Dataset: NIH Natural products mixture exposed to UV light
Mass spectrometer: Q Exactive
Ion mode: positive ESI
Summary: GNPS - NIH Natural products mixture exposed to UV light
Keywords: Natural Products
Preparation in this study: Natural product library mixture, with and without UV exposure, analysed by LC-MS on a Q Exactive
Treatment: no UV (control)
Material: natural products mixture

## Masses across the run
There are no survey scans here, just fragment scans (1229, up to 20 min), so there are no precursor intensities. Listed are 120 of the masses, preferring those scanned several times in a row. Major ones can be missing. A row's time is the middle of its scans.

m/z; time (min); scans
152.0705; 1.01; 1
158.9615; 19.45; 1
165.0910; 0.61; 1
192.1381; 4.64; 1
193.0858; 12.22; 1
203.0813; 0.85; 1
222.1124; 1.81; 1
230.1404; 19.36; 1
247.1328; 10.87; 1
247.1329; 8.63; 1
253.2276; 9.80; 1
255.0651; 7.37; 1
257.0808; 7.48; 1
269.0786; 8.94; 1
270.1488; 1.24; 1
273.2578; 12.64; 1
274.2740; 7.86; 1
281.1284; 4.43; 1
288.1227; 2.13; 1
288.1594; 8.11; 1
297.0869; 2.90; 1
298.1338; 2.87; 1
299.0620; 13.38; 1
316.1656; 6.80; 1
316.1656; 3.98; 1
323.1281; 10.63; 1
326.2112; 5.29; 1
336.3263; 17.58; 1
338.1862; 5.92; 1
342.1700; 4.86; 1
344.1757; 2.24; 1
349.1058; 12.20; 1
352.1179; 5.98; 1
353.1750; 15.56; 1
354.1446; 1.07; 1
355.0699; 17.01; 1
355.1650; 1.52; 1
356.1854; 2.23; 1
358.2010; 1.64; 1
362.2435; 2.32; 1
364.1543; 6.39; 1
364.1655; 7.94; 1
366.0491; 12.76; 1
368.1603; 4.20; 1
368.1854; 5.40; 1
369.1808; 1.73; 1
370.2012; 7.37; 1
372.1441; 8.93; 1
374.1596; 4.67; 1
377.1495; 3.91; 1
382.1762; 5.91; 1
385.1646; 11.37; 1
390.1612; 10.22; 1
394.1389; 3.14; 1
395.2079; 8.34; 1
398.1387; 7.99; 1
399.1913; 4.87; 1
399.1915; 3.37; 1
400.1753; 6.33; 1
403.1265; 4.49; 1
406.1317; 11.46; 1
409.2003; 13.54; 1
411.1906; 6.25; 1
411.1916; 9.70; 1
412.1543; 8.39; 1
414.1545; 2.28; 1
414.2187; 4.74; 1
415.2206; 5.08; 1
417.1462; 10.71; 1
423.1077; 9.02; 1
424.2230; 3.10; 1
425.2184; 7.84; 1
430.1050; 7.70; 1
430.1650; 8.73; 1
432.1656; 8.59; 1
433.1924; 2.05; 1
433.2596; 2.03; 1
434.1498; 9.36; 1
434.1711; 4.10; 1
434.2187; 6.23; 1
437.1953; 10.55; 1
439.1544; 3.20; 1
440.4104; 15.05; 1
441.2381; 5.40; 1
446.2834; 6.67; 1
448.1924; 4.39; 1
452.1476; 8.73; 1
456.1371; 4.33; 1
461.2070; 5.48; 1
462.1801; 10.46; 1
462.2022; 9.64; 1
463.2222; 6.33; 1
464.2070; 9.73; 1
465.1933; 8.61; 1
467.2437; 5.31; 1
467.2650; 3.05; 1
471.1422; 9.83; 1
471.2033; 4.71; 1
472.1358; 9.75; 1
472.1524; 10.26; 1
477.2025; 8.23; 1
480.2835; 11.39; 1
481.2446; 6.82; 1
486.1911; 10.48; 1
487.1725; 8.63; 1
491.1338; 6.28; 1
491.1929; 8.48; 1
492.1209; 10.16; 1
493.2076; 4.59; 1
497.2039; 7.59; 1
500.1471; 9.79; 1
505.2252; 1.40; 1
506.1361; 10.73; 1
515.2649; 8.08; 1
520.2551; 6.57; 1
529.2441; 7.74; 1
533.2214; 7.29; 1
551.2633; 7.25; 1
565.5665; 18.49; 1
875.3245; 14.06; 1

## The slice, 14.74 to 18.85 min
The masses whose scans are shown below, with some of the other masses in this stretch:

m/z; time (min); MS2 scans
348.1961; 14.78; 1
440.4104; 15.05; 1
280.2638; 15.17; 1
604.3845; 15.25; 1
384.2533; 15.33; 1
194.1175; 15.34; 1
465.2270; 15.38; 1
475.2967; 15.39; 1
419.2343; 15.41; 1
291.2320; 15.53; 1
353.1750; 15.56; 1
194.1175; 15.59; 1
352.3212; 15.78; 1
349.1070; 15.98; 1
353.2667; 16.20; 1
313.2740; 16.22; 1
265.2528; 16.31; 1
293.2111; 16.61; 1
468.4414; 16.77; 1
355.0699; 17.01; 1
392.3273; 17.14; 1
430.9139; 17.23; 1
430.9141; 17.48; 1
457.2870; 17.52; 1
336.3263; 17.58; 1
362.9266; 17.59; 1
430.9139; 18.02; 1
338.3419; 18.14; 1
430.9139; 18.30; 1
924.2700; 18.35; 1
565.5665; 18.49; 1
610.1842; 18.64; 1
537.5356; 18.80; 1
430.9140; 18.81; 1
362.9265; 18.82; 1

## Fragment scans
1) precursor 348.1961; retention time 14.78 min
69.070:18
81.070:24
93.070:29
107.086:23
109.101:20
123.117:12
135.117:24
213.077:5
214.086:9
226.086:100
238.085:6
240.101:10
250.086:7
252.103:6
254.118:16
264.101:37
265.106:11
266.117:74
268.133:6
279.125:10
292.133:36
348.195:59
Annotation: [M+H]+ of C23H25NO2; a weak lead is Mahanine, CC(C)=CCCC1(C)C=Cc2c(c(C)cc3c2[nH]c2cc(O)ccc23)O1 or something close to it.
Peak formulas, by exact mass: m/z 69.070 C5H9+; m/z 81.070 C6H9+; m/z 93.070 C7H9+; m/z 107.086 C8H11+; m/z 109.101 C8H13+; m/z 123.117 C9H15+; m/z 135.117 C10H15+; m/z 214.086 C13H12NO2+ loss of C10H14; m/z 226.086 C14H12NO2+ loss of C9H14; m/z 238.085 C15H12NO2+ loss of C8H14; m/z 240.101 C15H14NO2+ loss of C8H12; m/z 250.086 C16H12NO2+ loss of C7H14; m/z 252.103 C16H14NO2+ loss of C7H12; m/z 254.118 C16H16NO2+ loss of C7H10; m/z 264.101 C17H14NO2+ loss of C6H12; m/z 266.117 C17H16NO2+ loss of C6H10; m/z 268.133 C17H18NO2+ loss of C6H8; m/z 292.133 C19H18NO2+ loss of C4H8; m/z 348.195 precursor
Structure candidates for C23H25NO2 [M+H]+, most likely first: Mahanine, CC(C)=CCCC1(C)C=Cc2c(c(C)cc3c2[nH]c2cc(O)ccc23)O1: 0.17; Pyrafoline D, CC(C)=CCCC1(C)C=Cc2c(ccc3c2[nH]c2cc(O)c(C)cc23)O1: 0.06; none of these: 0.77

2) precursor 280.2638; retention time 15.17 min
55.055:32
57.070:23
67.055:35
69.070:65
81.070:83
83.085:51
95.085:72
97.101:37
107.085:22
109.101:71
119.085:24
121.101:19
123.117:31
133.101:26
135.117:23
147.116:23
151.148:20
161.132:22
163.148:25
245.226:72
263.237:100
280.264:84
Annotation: A weak lead: FA 18:2 amide, C18H33NO, [M+H]+.
Peak formulas, by exact mass: m/z 55.055 C4H7+; m/z 57.070 C4H9+; m/z 67.055 C5H7+; m/z 69.070 C5H9+; m/z 81.070 C6H9+ loss of C12H25NO; m/z 83.085 C6H11+ loss of C12H23NO; m/z 95.085 C7H11+ loss of C11H23NO; m/z 97.101 C7H13+ loss of C11H21NO; m/z 107.085 C8H11+ loss of C10H23NO; m/z 109.101 C8H13+ loss of C10H21NO; m/z 119.085 C9H11+; m/z 121.101 C9H13+ loss of C9H21NO; m/z 123.117 C9H15+ loss of C9H19NO; m/z 133.101 C10H13+; m/z 135.117 C10H15+ loss of C8H19NO; m/z 147.116 C11H15+; m/z 151.148 C11H19+ loss of C7H15NO; m/z 163.148 C12H19+ loss of C6H15NO; m/z 245.226 C18H29+ loss of H2O + NH3; m/z 263.237 C18H31O+ loss of NH3; m/z 280.264 precursor

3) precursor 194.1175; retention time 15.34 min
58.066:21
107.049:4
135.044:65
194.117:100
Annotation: [M]+ of C11H16NO2; a weak lead is (4-carboxyphenyl)methyl-trimethylazanium, C[N+](C)(C)Cc1ccc(C(=O)O)cc1 or something close to it.
Peak formulas, by exact mass: m/z 58.066 C3H8N+ loss of C8H8O2; m/z 107.049 C7H7O+ loss of C4H9NO; m/z 135.044 C8H7O2+ loss of C3H9N; m/z 194.117 precursor
Structure candidates for C11H16NO2 [M]+, most likely first: (4-carboxyphenyl)methyl-trimethylazanium, C[N+](C)(C)Cc1ccc(C(=O)O)cc1: 0.35; (3-carboxyphenyl)methyl-trimethylazanium, C[N+](C)(C)Cc1cccc(C(=O)O)c1: 0.06; none of these: 0.59

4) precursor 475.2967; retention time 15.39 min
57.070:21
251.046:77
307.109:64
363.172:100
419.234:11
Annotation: [M+H]+ of C28H43O4P; best candidate, uncertain: bis(2,4-ditert-butylphenyl) hydrogen phosphate, CC(C)(C)c1ccc(OP(=O)(O)Oc2ccc(C(C)(C)C)cc2C(C)(C)C)c(C(C)(C)C)c1. Likely class: Organic phosphoric acids and derivatives.
Peak formulas, by exact mass: m/z 57.070 C4H9+; m/z 251.046 C12H12O4P+; m/z 307.109 C16H20O4P+ loss of C12H24; m/z 363.172 C20H28O4P+ loss of C8H16; m/z 419.234 C24H36O4P+ loss of C4H8
Structure candidates for C28H43O4P [M+H]+, most likely first: bis(2,4-ditert-butylphenyl) hydrogen phosphate, CC(C)(C)c1ccc(OP(=O)(O)Oc2ccc(C(C)(C)C)cc2C(C)(C)C)c(C(C)(C)C)c1: 0.59; none of these: 0.41

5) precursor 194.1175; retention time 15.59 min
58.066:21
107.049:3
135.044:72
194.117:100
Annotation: [M]+ of C11H16NO2; a weak lead is (4-carboxyphenyl)methyl-trimethylazanium, C[N+](C)(C)Cc1ccc(C(=O)O)cc1 or something close to it.
Peak formulas, by exact mass: m/z 58.066 C3H8N+ loss of C8H8O2; m/z 107.049 C7H7O+ loss of C4H9NO; m/z 135.044 C8H7O2+ loss of C3H9N; m/z 194.117 precursor
Structure candidates for C11H16NO2 [M]+, most likely first: (4-carboxyphenyl)methyl-trimethylazanium, C[N+](C)(C)Cc1ccc(C(=O)O)cc1: 0.35; (3-carboxyphenyl)methyl-trimethylazanium, C[N+](C)(C)Cc1cccc(C(=O)O)c1: 0.06; none of these: 0.59

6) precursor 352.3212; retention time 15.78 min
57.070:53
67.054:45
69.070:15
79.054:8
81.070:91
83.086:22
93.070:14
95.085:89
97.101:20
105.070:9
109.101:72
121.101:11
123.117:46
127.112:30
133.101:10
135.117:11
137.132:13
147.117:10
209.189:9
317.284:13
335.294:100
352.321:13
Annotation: A weak lead: FA 22:3, C22H38O2, [M+NH4]+.
Peak formulas, by exact mass: m/z 57.070 C4H9+; m/z 67.054 C5H7+; m/z 69.070 C5H9+; m/z 79.054 C6H7+; m/z 81.070 C6H9+; m/z 83.086 C6H11+; m/z 93.070 C7H9+; m/z 95.085 C7H11+; m/z 97.101 C7H13+; m/z 105.070 C8H9+; m/z 109.101 C8H13+; m/z 121.101 C9H13+; m/z 123.117 C9H15+; m/z 127.112 C8H15O+; m/z 133.101 C10H13+; m/z 135.117 C10H15+; m/z 137.132 C10H17+; m/z 147.117 C11H15+; m/z 209.189 C14H25O+ loss of C8H17NO; m/z 317.284 C22H37O+ loss of H2O + NH3; m/z 335.294 C22H39O2+ loss of NH3; m/z 352.321 precursor

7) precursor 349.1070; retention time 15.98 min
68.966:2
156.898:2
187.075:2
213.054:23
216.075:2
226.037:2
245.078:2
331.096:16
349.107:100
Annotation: Ion formula probably C21H17O5+.
Peak formulas, by exact mass: m/z 187.075 C12H11O2+ loss of C9H6O3; m/z 213.054 C13H9O3+ loss of C8H8O2; m/z 331.096 C21H15O4+ loss of H2O; m/z 349.107 precursor

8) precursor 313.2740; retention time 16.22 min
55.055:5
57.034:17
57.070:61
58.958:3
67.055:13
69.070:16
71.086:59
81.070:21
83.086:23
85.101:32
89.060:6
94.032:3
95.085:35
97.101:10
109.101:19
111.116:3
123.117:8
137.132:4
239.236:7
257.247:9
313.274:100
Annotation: Likely the lipid MG 16:0 (C19H38O4, [M+H-H2O]+).
Peak formulas, by exact mass: m/z 55.055 C4H7+; m/z 57.034 C3H5O+; m/z 57.070 C4H9+; m/z 67.055 C5H7+; m/z 69.070 C5H9+; m/z 71.086 C5H11+; m/z 81.070 C6H9+; m/z 83.086 C6H11+; m/z 85.101 C6H13+; m/z 95.085 C7H11+; m/z 97.101 C7H13+; m/z 109.101 C8H13+; m/z 111.116 C8H15+; m/z 123.117 C9H15+ loss of C10H22O3; m/z 137.132 C10H17+ loss of C9H20O3; m/z 239.236 C16H31O+ loss of C3H6O2; m/z 257.247 C16H33O2+ loss of C3H4O; m/z 313.274 precursor

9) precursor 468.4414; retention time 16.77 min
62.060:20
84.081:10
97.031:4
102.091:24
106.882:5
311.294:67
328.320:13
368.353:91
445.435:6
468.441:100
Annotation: Likely CCCCCCCCCCCCCCCCCC(=O)OCCN1C(C)(C)CC(O)CC1(C)C or a close isomer (C29H57NO3, [M+H]+). Likely class: Fatty Acyls.
Peak formulas, by exact mass: m/z 62.060 C2H8NO+; m/z 84.081 C5H10N+; m/z 102.091 C5H12NO+; m/z 311.294 C20H39O2+ loss of C9H19NO; m/z 328.320 C20H42NO2+ loss of C9H16O; m/z 368.353 C23H46NO2+ loss of C6H12O; m/z 468.441 precursor

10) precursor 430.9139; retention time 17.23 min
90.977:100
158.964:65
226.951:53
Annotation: Likely salt cluster ion.

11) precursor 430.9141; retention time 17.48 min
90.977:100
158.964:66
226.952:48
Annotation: Likely salt cluster ion.

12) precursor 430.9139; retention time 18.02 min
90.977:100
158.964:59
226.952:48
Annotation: Likely salt cluster ion.

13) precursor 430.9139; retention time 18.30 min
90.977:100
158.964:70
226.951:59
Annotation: Likely salt cluster ion.

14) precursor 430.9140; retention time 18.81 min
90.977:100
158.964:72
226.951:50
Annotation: Likely salt cluster ion.

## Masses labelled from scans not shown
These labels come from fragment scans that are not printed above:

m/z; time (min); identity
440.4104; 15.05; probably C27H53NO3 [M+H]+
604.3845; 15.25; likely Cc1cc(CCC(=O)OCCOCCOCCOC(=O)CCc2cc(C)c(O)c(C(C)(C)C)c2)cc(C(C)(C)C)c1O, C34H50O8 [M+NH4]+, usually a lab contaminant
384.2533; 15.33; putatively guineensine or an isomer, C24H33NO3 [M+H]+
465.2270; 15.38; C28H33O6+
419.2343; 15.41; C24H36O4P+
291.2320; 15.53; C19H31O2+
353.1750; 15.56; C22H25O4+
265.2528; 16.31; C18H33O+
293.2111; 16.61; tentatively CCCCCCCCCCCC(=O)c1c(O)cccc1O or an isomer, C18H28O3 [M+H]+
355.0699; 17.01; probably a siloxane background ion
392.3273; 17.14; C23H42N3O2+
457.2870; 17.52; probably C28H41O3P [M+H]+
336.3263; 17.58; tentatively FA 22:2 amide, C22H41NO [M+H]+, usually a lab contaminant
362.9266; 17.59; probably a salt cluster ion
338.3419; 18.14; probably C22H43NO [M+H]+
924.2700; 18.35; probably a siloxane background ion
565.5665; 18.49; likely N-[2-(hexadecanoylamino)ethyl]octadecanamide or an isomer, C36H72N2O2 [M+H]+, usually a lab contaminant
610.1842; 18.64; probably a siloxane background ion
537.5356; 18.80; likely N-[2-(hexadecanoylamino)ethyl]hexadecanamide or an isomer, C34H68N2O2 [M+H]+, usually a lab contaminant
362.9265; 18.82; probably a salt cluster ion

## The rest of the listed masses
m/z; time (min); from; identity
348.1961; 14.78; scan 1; tentatively Mahanine or an isomer, C23H25NO2 [M+H]+
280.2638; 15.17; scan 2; tentatively FA 18:2 amide, C18H33NO [M+H]+
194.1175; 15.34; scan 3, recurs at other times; tentatively (4-carboxyphenyl)methyl-trimethylazanium or an isomer, C11H16NO2 [M]+, usually a lab contaminant (perhaps background, or a peak's tail)
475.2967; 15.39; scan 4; tentatively bis(2,4-ditert-butylphenyl) hydrogen phosphate, C28H43O4P [M+H]+, usually a lab contaminant
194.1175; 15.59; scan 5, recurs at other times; tentatively (4-carboxyphenyl)methyl-trimethylazanium or an isomer, C11H16NO2 [M]+, usually a lab contaminant (perhaps background, or a peak's tail)
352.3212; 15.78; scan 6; tentatively FA 22:3, C22H38O2 [M+NH4]+
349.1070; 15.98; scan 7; tentatively C21H17O5+
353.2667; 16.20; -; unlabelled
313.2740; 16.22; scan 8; likely MG 16:0, C19H38O4 [M+H-H2O]+
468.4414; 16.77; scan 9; likely CCCCCCCCCCCCCCCCCC(=O)OCCN1C(C)(C)CC(O)CC1(C)C or an isomer, C29H57NO3 [M+H]+, usually a lab contaminant
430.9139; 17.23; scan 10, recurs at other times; probably a salt cluster ion (perhaps background, or a peak's tail)
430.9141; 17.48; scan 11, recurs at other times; probably a salt cluster ion (perhaps background, or a peak's tail)
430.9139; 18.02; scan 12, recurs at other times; probably a salt cluster ion (perhaps background, or a peak's tail)
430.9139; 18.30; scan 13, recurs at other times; probably a salt cluster ion (perhaps background, or a peak's tail)
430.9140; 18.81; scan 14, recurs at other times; probably a salt cluster ion (perhaps background, or a peak's tail)